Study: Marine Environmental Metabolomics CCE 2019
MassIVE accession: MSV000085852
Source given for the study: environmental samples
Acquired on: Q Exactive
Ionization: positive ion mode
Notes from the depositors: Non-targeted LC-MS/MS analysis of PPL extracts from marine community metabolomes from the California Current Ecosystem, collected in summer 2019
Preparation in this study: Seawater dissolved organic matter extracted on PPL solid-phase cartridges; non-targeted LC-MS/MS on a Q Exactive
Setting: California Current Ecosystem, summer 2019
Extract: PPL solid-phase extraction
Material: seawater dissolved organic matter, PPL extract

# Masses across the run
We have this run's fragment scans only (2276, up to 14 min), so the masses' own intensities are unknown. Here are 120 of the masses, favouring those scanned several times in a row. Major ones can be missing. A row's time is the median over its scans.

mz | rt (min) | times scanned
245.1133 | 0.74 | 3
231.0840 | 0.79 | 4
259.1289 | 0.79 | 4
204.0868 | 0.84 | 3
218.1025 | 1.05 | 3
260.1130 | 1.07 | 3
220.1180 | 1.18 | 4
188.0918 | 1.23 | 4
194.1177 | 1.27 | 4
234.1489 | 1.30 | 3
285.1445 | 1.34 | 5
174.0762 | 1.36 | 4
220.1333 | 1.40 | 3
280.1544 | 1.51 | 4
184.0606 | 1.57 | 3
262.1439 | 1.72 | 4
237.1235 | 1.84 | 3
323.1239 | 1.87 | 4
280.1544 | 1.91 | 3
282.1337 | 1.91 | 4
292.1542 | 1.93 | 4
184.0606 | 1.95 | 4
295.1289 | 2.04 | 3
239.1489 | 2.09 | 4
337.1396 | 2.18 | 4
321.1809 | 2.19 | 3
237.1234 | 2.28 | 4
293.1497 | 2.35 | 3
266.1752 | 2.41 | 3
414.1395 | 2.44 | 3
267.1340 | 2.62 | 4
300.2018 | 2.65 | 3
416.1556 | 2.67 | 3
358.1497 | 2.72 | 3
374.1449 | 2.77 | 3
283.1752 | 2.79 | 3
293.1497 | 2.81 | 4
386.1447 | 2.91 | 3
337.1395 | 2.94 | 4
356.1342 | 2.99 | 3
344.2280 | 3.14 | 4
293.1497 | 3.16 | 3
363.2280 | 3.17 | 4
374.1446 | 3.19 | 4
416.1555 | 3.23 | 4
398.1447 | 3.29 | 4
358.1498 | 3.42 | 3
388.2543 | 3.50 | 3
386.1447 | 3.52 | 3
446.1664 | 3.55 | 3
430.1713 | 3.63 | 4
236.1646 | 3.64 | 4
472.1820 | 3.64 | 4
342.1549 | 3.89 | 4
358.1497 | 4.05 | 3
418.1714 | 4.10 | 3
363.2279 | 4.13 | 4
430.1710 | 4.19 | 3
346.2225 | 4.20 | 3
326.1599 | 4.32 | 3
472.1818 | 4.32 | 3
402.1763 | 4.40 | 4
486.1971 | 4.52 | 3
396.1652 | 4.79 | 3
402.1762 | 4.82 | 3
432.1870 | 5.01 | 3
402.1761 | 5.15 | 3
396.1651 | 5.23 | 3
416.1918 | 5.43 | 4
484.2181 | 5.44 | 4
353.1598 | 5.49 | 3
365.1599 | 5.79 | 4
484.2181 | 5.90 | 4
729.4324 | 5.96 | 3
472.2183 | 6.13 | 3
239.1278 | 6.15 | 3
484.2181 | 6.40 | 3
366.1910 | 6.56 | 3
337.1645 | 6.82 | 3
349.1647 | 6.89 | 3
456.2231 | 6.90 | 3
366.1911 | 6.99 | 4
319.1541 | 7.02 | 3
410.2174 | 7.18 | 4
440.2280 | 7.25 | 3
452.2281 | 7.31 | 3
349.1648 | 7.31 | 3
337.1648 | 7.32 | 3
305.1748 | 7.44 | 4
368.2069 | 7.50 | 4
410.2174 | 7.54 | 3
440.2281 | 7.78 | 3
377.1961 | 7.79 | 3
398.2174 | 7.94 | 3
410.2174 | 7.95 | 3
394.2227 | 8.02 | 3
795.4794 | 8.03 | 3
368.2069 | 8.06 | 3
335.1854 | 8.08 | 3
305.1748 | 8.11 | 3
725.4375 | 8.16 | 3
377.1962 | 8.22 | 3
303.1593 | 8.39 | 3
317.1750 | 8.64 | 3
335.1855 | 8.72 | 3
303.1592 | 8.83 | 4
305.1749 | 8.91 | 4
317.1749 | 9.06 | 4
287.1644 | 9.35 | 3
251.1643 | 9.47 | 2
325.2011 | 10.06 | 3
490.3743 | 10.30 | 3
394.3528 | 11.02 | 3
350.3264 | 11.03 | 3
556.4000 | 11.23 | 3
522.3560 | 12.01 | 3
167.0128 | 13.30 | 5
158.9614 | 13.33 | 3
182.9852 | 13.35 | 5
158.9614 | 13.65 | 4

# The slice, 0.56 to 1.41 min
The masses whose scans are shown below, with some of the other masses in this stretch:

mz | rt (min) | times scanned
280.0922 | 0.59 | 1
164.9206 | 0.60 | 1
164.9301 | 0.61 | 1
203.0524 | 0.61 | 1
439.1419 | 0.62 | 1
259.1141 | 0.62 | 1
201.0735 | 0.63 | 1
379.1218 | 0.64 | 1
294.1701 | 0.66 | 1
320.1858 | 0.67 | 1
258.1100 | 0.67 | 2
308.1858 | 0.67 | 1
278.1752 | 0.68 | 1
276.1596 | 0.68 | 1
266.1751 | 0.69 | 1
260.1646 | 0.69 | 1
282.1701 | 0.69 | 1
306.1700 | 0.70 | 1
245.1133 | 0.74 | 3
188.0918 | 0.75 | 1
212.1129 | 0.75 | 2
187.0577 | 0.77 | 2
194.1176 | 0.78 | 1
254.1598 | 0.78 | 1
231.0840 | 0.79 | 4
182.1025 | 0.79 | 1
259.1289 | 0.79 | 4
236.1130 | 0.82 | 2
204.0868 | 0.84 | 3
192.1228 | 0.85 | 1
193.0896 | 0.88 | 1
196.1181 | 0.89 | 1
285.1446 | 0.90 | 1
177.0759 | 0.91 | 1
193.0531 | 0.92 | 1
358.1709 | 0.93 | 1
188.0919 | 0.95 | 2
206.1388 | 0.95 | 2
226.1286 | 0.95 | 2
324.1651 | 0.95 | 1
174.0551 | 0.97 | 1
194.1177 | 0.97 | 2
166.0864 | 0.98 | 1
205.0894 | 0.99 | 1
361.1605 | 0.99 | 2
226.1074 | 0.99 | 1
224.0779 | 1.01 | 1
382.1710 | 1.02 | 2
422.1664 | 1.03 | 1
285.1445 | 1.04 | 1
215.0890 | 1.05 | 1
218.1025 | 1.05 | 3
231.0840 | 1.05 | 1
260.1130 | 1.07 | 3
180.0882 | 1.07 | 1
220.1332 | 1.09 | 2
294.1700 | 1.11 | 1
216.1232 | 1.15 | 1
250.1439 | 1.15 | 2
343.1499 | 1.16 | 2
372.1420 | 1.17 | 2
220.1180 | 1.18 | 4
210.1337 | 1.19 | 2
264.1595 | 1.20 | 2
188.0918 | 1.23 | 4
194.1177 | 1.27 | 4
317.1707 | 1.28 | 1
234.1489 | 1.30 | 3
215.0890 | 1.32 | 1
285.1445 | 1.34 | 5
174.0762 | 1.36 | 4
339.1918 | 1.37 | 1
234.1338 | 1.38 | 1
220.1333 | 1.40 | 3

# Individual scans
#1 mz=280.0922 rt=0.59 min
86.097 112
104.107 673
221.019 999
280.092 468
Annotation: C8H20NO6P, seen as [M+Na]+; assigned to Glycero-3-phosphocholine, C[N+](C)(C)CCOP(=O)([O-])OCC(O)CO. (p = 0.98). Likely class: Glycerophospholipids.
Chance of each structure for C8H20NO6P [M+Na]+: Glycero-3-phosphocholine, C[N+](C)(C)CCOP(=O)([O-])OCC(O)CO (98%); not listed (2%)
Annotated peaks: 86.097 C5H12N+; 104.107 C5H14NO+ choline; 221.019 C5H11NaO6P+ (*CCOP(=O)([O-])OCC(O)CO); 280.092 C8H20NNaO6P+ precursor

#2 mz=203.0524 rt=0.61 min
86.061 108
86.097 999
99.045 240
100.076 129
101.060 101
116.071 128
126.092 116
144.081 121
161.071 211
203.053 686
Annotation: Fragments with one fitting formula: 101.060 C5H9O2+. No confident formula. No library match.

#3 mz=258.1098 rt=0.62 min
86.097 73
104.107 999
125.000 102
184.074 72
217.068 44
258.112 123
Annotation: Elutes with scan 1, and together they fit one molecule, C8H20NO6P, as [M+Na]+ there and [M+H]+ here. From this scan alone: Tentative formulas, best first: C8H21NO6P+, score 0.56; C10H21KNO4+, score 0.09. Under C8H21NO6P+: fragment formulas: 184.074 C5H15NO4P+, 125.000 C2H6O4P+, 104.107 C5H14NO+, 86.097 C5H12N+. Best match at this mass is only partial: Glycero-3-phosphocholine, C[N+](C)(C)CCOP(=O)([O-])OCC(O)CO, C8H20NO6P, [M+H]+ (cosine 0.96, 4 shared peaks).

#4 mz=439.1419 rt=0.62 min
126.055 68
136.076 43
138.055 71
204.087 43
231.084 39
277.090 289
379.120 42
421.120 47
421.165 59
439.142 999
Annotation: Mass differences fit C6H10O5 to 277.090. Fragments with one fitting formula: 138.055 C7H8NO2+, 136.076 C8H10NO+, 126.055 C6H8NO2+. Tentative formulas, best first: C23H24N2O5P+, score 0.37. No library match.

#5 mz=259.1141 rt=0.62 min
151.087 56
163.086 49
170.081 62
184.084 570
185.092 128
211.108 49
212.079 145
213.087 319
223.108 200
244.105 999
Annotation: Composition C8H21NO6P+; not identified further. The selected precursor is its M+1 isotope peak.

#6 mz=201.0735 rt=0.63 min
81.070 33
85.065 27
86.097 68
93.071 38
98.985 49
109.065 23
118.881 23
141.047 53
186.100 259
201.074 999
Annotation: Fragments with one fitting formula: 85.065 C5H9O+. No confident formula. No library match.

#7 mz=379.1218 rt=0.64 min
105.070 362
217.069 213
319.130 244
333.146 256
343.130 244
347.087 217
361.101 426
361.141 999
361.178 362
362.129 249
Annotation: Mass differences fit C6H10O5 to 217.069. Fragments with one fitting formula: 105.070 C8H9+. No confident formula. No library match.

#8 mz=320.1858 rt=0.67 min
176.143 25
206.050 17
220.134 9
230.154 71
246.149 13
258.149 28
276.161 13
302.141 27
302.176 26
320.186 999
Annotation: Ion formula probably C18H26NO4+. (p = 0.85).
Annotated peaks: 176.143 C12H18N+; 220.134 C13H18NO2+; 230.154 C15H20NO+ (C3H6O3 lost); 258.149 C16H20NO2+ (C2H6O2 lost); 276.161 C16H22NO3+ (C2H4O lost); 302.176 C18H24NO3+ (H2O lost); 320.186 C18H26NO4+ precursor

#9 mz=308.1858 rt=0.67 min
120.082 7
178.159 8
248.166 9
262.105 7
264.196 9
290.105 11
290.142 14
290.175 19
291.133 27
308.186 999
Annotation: Ion formula probably C17H26NO4+. (p = 0.55).
Annotated peaks: 120.082 C8H10N+; 178.159 C12H20N+; 248.166 C15H22NO2+ (C2H4O2 lost); 264.196 C16H26NO2+ (CO2 lost); 290.175 C17H24NO3+ (H2O lost); 308.186 C17H26NO4+ precursor

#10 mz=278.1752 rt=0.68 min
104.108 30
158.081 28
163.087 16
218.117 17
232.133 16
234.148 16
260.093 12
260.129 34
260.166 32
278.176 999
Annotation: Ion formula probably C16H24NO3+. (p = 0.85).
Annotated peaks: 104.108 C5H14NO+; 158.081 C7H12NO3+; 232.133 C14H18NO2+ (C2H6O lost); 260.166 C16H22NO2+ (H2O lost); 278.176 C16H24NO3+ precursor

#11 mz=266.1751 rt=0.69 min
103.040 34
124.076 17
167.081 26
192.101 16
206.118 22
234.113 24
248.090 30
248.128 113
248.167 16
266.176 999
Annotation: Ion formula probably C15H24NO3+.

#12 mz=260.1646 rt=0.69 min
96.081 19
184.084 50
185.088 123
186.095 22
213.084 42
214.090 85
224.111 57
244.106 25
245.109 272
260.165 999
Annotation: Ion formula probably C16H22NO2+. Another ion of the same compound would help confirm this.

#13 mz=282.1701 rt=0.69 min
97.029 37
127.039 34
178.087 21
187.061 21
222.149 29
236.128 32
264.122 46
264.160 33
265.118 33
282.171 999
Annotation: C15H24NO4+; most likely C15H23NO4 as [M+H]+. No structure assigned. (p = 0.77).
Annotated peaks: 97.029 C5H5O2+; 127.039 C6H7O3+; 178.087 C10H12NO2+; 264.160 C15H22NO3+ (H2O lost); 282.171 C15H24NO4+ precursor

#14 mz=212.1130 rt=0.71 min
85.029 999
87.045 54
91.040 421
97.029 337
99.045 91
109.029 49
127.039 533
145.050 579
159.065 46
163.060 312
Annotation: Tentatively Methyl beta-galactoside, COC1OC(CO)C(O)C(O)C1O or a related isomer (C7H14O6, [M+NH4]+). (p = 0.51).
Annotated peaks: 85.029 C4H5O2+; 87.045 C4H7O2+; 91.040 C3H7O3+; 97.029 C5H5O2+; 99.045 C5H7O2+; 109.029 C6H5O2+; 127.039 C6H7O3+; 145.050 C6H9O4+; 159.065 C7H11O4+ (2 H2O + NH3 lost); 163.060 C6H11O5+

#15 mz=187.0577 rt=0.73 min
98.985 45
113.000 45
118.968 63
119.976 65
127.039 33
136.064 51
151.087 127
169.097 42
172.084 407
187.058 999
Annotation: Ion formula probably C6H12NaO5+. This scan alone may not settle the call.

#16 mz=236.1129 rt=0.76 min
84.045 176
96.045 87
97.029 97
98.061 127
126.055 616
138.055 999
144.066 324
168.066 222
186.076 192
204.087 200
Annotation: Likely Methyl 2-acetamido-2-deoxy-glucopyranoside, COC1OC(CO)C(O)C(O)C1NC(C)=O or a close isomer (C9H17NO6, [M+H]+). (p = 0.78).
Annotated peaks: 84.045 C4H6NO+; 96.045 C5H6NO+; 97.029 C5H5O2+; 98.061 C5H8NO+; 126.055 C6H8NO2+; 138.055 C7H8NO2+; 144.066 C6H10NO3+ (C3H8O3 lost); 168.066 C8H10NO3+; 186.076 C8H12NO4+; 204.087 C8H14NO5+ (CH4O lost)

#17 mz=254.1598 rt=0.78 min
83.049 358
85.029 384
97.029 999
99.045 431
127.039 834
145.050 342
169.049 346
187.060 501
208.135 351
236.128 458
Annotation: No confident formula. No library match.

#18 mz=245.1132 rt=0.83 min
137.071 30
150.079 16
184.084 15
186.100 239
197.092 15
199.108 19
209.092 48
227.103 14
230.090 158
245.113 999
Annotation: Likely Palythine, COC1=C(NCC(=O)O)CC(O)(CO)CC1=N (C10H16N2O5, [M+H]+). (p = 0.79).
Chance of each structure for C10H16N2O5 [M+H]+: Palythine, COC1=C(NCC(=O)O)CC(O)(CO)CC1=N (79%); not listed (21%)
Annotated peaks: 137.071 C7H9N2O+; 197.092 C9H13N2O3+ (CH4O2 lost); 199.108 C9H15N2O3+ (CH2O2 lost); 209.092 C10H13N2O3+ (2 H2O lost); 227.103 C10H15N2O4+ (H2O lost); 230.090 C9H14N2O5+•; 245.113 C10H17N2O5+ precursor

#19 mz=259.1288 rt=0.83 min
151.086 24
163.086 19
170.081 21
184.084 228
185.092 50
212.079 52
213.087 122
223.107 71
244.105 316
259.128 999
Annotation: Mass differences fit 2 H2O to 223.107, C2H6O to 213.087. No confident formula. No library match.

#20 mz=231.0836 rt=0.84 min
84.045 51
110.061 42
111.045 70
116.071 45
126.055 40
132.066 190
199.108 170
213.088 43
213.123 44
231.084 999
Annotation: No confident formula. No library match.

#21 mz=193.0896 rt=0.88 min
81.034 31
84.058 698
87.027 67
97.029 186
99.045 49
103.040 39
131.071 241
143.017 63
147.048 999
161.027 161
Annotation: Ion formula probably C8H17O3S+. This scan alone may not settle the call. (p = 0.82).
Chance of each structure for C8H17O3S [M]+: COC(=O)CC(O)CC[S+](C)C (in silico) (10%); not listed (90%)
Annotated peaks: 87.027 C4H7S+; 97.029 C5H5O2+; 99.045 C5H7O2+; 131.071 C6H11O3+ (C2H6S lost); 147.048 C6H11O2S+ (C2H6O lost)

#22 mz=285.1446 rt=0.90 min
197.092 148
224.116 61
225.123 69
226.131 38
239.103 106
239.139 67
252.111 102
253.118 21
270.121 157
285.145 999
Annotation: Likely Palythene, CC=CNC1=C(OC)C(=NCC(=O)O)CC(O)(CO)C1 (C13H20N2O5, [M+H]+). (p = 0.76).
Chance of each structure for C13H20N2O5 [M+H]+: Palythene, CC=CNC1=C(OC)C(=NCC(=O)O)CC(O)(CO)C1 (76%); not listed (24%)
Annotated peaks: 197.092 C9H13N2O3+ (C4H8O2 lost); 224.116 C11H16N2O3+•; 225.123 C11H17N2O3+ (*N=C1CC(O)(CO)CC(NC=CC)=C1OC); 239.103 C11H15N2O4+ (C2H6O lost); 239.139 C12H19N2O3+ (CH2O2 lost); 252.111 C12H16N2O4+•; 270.121 C12H18N2O5+•; 285.145 C13H21N2O5+ precursor

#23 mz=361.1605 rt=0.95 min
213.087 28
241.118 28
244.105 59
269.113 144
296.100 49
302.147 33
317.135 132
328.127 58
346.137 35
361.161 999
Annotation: C15H25N2O8+; most likely C15H24N2O8 as [M+H]+. No structure assigned. (p = 0.99).
Chance of each structure for C15H24N2O8 [M+H]+: COC1=C(NC(C(=O)O)C(C)O)CC(O)(CO)CC1=NC=C(O)CO (in silico) (6%); COC1=C(NCC(C)=O)CC(O)(CO)C(O)C1=NC(C(=O)O)C(C)O (4%); not listed (90%)
Annotated peaks: 213.087 C9H13N2O4+; 317.135 C13H21N2O7+ (C2H4O lost); 328.127 C14H20N2O7+•; 346.137 C14H22N2O8+•; 361.161 C15H25N2O8+ precursor

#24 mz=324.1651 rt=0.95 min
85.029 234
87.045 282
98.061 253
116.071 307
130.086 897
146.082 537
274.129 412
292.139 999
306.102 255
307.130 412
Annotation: Ion formula probably C13H26NO8+. (p = 0.69).
Annotated peaks: 85.029 C4H5O2+; 87.045 C4H7O2+; 98.061 C5H8NO+; 116.071 C5H10NO2+; 130.086 C6H12NO2+; 146.082 C6H12NO3+; 274.129 C12H20NO6+

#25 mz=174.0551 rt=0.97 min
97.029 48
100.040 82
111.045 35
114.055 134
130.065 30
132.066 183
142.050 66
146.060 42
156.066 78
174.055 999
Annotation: C10H8NO2+; most likely C10H7NO2 as [M+H]+. No structure assigned.

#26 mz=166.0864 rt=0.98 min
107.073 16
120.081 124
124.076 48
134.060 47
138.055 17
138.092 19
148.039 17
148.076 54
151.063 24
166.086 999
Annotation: Ion formula probably C9H12NO2+. The call may need more than this one scan. (p = 0.80).
Annotated peaks: 107.073 C7H9N+•; 120.081 C8H10N+ (CH2O2 lost); 124.076 C7H10NO+ (C2H2O lost); 134.060 C8H8NO+ (CH4O lost); 138.055 C7H8NO2+ (C2H4 lost); 138.092 C8H12NO+ (CO lost); 148.076 C9H10NO+ (H2O lost); 151.063 C8H9NO2+•; 166.086 C9H12NO2+ precursor

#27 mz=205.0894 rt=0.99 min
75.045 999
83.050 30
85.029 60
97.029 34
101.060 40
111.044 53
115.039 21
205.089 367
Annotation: Tentative formulas, best first: C9H17O3S+, score 0.89. Under C9H17O3S+: assigned product ions: 111.044 C6H7O2+, 101.060 C5H9O2+, 85.029 C4H5O2+, 75.045 C3H7O2+. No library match.

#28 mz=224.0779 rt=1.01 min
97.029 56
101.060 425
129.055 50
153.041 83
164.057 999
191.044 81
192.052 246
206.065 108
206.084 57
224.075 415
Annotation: C8H10N5O3+; most likely C8H9N5O3 as [M+H]+. No structure assigned. (p = 0.77).
Annotated peaks: 97.029 C5H5O2+; 101.060 C5H9O2+; 153.041 C5H5N4O2+ (C3H5NO lost); 164.057 C6H6N5O+ (C2H4O2 lost); 192.052 C7H6N5O2+ (CH4O lost)

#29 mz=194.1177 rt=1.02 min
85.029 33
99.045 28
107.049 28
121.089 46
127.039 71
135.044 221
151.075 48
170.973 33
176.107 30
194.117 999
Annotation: C11H16NO2+; most likely C11H15NO2 as [M+H]+. No structure assigned. (p = 0.83).
Annotated peaks: 85.029 C4H5O2+; 99.045 C5H7O2+ (C6H9N lost); 107.049 C7H7O+ (C4H9NO lost); 121.089 C8H11N+•; 135.044 C8H7O2+ (C3H9N lost); 151.075 C9H11O2+ (C2H5N lost); 194.117 C11H16NO2+ precursor

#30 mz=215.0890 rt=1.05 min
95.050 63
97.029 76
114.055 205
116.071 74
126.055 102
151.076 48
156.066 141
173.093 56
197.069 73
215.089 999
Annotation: Ion formula probably C8H16NaO5+. This scan alone may not settle the call.

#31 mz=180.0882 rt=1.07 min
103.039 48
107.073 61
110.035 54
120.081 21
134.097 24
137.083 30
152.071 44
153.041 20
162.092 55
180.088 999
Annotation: C7H10N5O+; most likely C7H9N5O as [M+H]+. No structure assigned.

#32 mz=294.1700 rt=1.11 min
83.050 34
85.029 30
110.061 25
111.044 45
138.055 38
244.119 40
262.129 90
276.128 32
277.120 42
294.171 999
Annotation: Ion formula probably C16H24NO4+. (p = 0.75).
Annotated peaks: 83.050 C5H7O+; 85.029 C4H5O2+; 110.061 C6H8NO+; 111.044 C6H7O2+; 138.055 C7H8NO2+; 294.171 C16H24NO4+ precursor

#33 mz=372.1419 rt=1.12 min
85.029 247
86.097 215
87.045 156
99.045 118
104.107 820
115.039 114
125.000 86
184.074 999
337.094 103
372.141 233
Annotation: C13H27NO9P+; most likely C13H26NO9P as [M+H]+. No structure assigned. (p = 0.95).
Annotated peaks: 85.029 C4H5O2+; 86.097 C5H12N+; 87.045 C4H7O2+; 99.045 C5H7O2+; 104.107 C5H14NO+; 115.039 C5H7O3+; 125.000 C2H6O4P+; 184.074 C5H15NO4P+; 372.141 C13H27NO9P+ precursor

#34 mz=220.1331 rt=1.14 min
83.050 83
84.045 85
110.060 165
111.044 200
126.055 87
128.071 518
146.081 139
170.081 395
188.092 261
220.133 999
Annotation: C13H18NO2+; most likely C13H17NO2 as [M+H]+. No structure assigned. (p = 0.78).
Annotated peaks: 83.050 C5H7O+; 84.045 C4H6NO+; 110.060 C6H8NO+; 111.044 C6H7O2+; 126.055 C6H8NO2+ (C7H10 lost); 128.071 C6H10NO2+ (C7H8 lost); 220.133 C13H18NO2+ precursor

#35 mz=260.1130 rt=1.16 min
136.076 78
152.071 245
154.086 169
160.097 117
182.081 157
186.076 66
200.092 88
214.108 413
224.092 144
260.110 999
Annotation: Mass differences fit 2 H2O to 224.092, CH2O2 to 214.108, C2H4O2 to 200.092. No confident formula. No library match.

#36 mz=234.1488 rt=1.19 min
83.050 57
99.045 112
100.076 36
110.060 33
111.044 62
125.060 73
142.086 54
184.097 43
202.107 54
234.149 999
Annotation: Tentative formulas, best first: C14H20NO2+, score 0.82. Top candidate: [M+H]+ of C14H19NO2. Under C14H20NO2+: fragment formulas: 142.086 C7H12NO2+, 125.060 C7H9O2+, 111.044 C6H7O2+, 110.060 C6H8NO+, 100.076 C5H10NO+, 99.045 C5H7O2+, 83.050 C5H7O+. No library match.

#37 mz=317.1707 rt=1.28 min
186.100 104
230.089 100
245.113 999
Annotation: C14H25N2O6+; most likely C14H24N2O6 as [M+H]+. No structure assigned. (p = 0.73).
Annotated peaks: 245.113 C10H17N2O5+ (C4H8O lost)

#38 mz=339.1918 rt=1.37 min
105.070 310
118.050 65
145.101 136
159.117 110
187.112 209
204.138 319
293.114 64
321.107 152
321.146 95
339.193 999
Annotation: Fragments with one fitting formula: 159.117 C12H15+, 118.050 C4H8NO3+, 105.070 C8H9+. No confident formula. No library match.

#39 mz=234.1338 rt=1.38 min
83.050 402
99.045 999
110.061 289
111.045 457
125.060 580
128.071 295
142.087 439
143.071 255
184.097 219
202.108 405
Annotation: Tentatively N-(4-hydroxy-2,5-dimethoxy-6-methyloxan-3-yl)acetamide, COC1OC(C)C(OC)C(O)C1NC(C)=O or a related isomer (C10H19NO5, [M+H]+). (p = 0.51).
Annotated peaks: 83.050 C5H7O+; 99.045 C5H7O2+; 110.061 C6H8NO+; 111.045 C6H7O2+; 125.060 C7H9O2+; 128.071 C6H10NO2+; 142.087 C7H12NO2+ (C3H8O3 lost); 143.071 C7H11O3+ (C3H9NO2 lost); 184.097 C9H14NO3+; 202.108 C9H16NO4+ (CH4O lost)

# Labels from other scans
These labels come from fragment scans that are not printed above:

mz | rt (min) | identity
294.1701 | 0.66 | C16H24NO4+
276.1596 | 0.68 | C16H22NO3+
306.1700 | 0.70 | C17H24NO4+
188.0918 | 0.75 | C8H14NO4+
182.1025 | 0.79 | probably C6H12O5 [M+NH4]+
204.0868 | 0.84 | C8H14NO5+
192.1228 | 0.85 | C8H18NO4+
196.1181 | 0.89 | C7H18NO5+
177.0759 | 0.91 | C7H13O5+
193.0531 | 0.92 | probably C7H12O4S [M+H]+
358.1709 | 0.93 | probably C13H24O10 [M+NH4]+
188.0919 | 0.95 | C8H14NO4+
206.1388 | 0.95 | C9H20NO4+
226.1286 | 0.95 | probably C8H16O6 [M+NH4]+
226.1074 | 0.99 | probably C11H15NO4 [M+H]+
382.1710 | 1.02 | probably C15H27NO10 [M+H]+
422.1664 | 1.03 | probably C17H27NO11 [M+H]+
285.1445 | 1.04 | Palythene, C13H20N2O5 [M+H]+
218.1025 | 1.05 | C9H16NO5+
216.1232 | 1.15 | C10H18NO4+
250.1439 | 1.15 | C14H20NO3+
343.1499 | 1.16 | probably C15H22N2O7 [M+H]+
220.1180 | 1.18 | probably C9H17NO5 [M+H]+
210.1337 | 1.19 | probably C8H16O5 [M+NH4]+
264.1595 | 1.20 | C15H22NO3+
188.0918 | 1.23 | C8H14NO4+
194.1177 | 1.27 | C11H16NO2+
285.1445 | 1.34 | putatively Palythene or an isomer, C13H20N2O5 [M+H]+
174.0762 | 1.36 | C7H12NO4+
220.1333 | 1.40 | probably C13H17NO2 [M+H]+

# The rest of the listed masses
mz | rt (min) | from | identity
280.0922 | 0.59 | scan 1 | Glycero-3-phosphocholine, C8H20NO6P [M+Na]+
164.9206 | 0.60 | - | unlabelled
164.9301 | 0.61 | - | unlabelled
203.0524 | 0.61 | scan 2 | unlabelled
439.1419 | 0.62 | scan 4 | unlabelled
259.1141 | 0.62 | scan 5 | perhaps an isotope peak of C8H21NO6P+
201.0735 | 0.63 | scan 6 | unlabelled
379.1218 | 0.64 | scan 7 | unlabelled
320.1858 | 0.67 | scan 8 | tentatively C18H26NO4+
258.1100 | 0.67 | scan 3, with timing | probably [M+H]+ of the molecule that gives 280.0922 (Glycero-3-phosphocholine)
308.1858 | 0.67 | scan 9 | tentatively C17H26NO4+
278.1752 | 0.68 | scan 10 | tentatively C16H24NO3+
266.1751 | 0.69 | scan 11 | tentatively C15H24NO3+
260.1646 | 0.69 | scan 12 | tentatively C16H22NO2+
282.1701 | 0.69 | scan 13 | probably C15H23NO4 [M+H]+
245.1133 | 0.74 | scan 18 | likely Palythine, C10H16N2O5 [M+H]+
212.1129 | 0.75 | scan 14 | tentatively Methyl beta-galactoside or an isomer, C7H14O6 [M+NH4]+
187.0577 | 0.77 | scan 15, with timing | probably [M+Na]+ of the molecule that gives 182.1025 (C6H12O5)
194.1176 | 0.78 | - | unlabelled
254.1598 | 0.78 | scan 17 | unlabelled
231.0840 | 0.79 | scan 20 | unlabelled
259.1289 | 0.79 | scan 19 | unlabelled
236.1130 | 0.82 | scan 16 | likely Methyl 2-acetamido-2-deoxy-glucopyranoside or an isomer, C9H17NO6 [M+H]+
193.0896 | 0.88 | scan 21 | tentatively C8H17O3S+
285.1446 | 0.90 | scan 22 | likely Palythene, C13H20N2O5 [M+H]+
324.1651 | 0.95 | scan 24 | tentatively C13H26NO8+
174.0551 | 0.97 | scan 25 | probably C10H7NO2 [M+H]+
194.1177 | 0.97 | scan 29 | probably C11H15NO2 [M+H]+
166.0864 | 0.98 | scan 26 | tentatively C9H12NO2+
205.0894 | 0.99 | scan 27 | unlabelled
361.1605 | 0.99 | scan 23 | probably C15H24N2O8 [M+H]+
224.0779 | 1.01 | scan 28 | probably C8H9N5O3 [M+H]+
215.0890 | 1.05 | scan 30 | tentatively C8H16NaO5+
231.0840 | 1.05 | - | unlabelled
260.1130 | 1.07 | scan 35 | unlabelled
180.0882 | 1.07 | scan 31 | probably C7H9N5O [M+H]+
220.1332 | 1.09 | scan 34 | probably C13H17NO2 [M+H]+
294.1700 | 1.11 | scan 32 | tentatively C16H24NO4+
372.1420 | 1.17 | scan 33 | probably C13H26NO9P [M+H]+
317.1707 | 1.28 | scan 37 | probably C14H24N2O6 [M+H]+
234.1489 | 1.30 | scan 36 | unlabelled
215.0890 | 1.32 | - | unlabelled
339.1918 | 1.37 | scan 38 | unlabelled
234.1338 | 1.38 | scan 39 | tentatively N-(4-hydroxy-2,5-dimethoxy-6-methyloxan-3-yl)acetamide or an isomer, C10H19NO5 [M+H]+

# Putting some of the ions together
- At 0.59 min, 2 masses probably come from one molecule, Glycero-3-phosphocholine (C8H20NO6P): 280.0922 [M+Na]+ and 258.1100 [M+H]+.
- At 0.79 min, 2 masses probably come from one molecule, C6H12O5: 182.1025 [M+NH4]+ and 187.0577 [M+Na]+.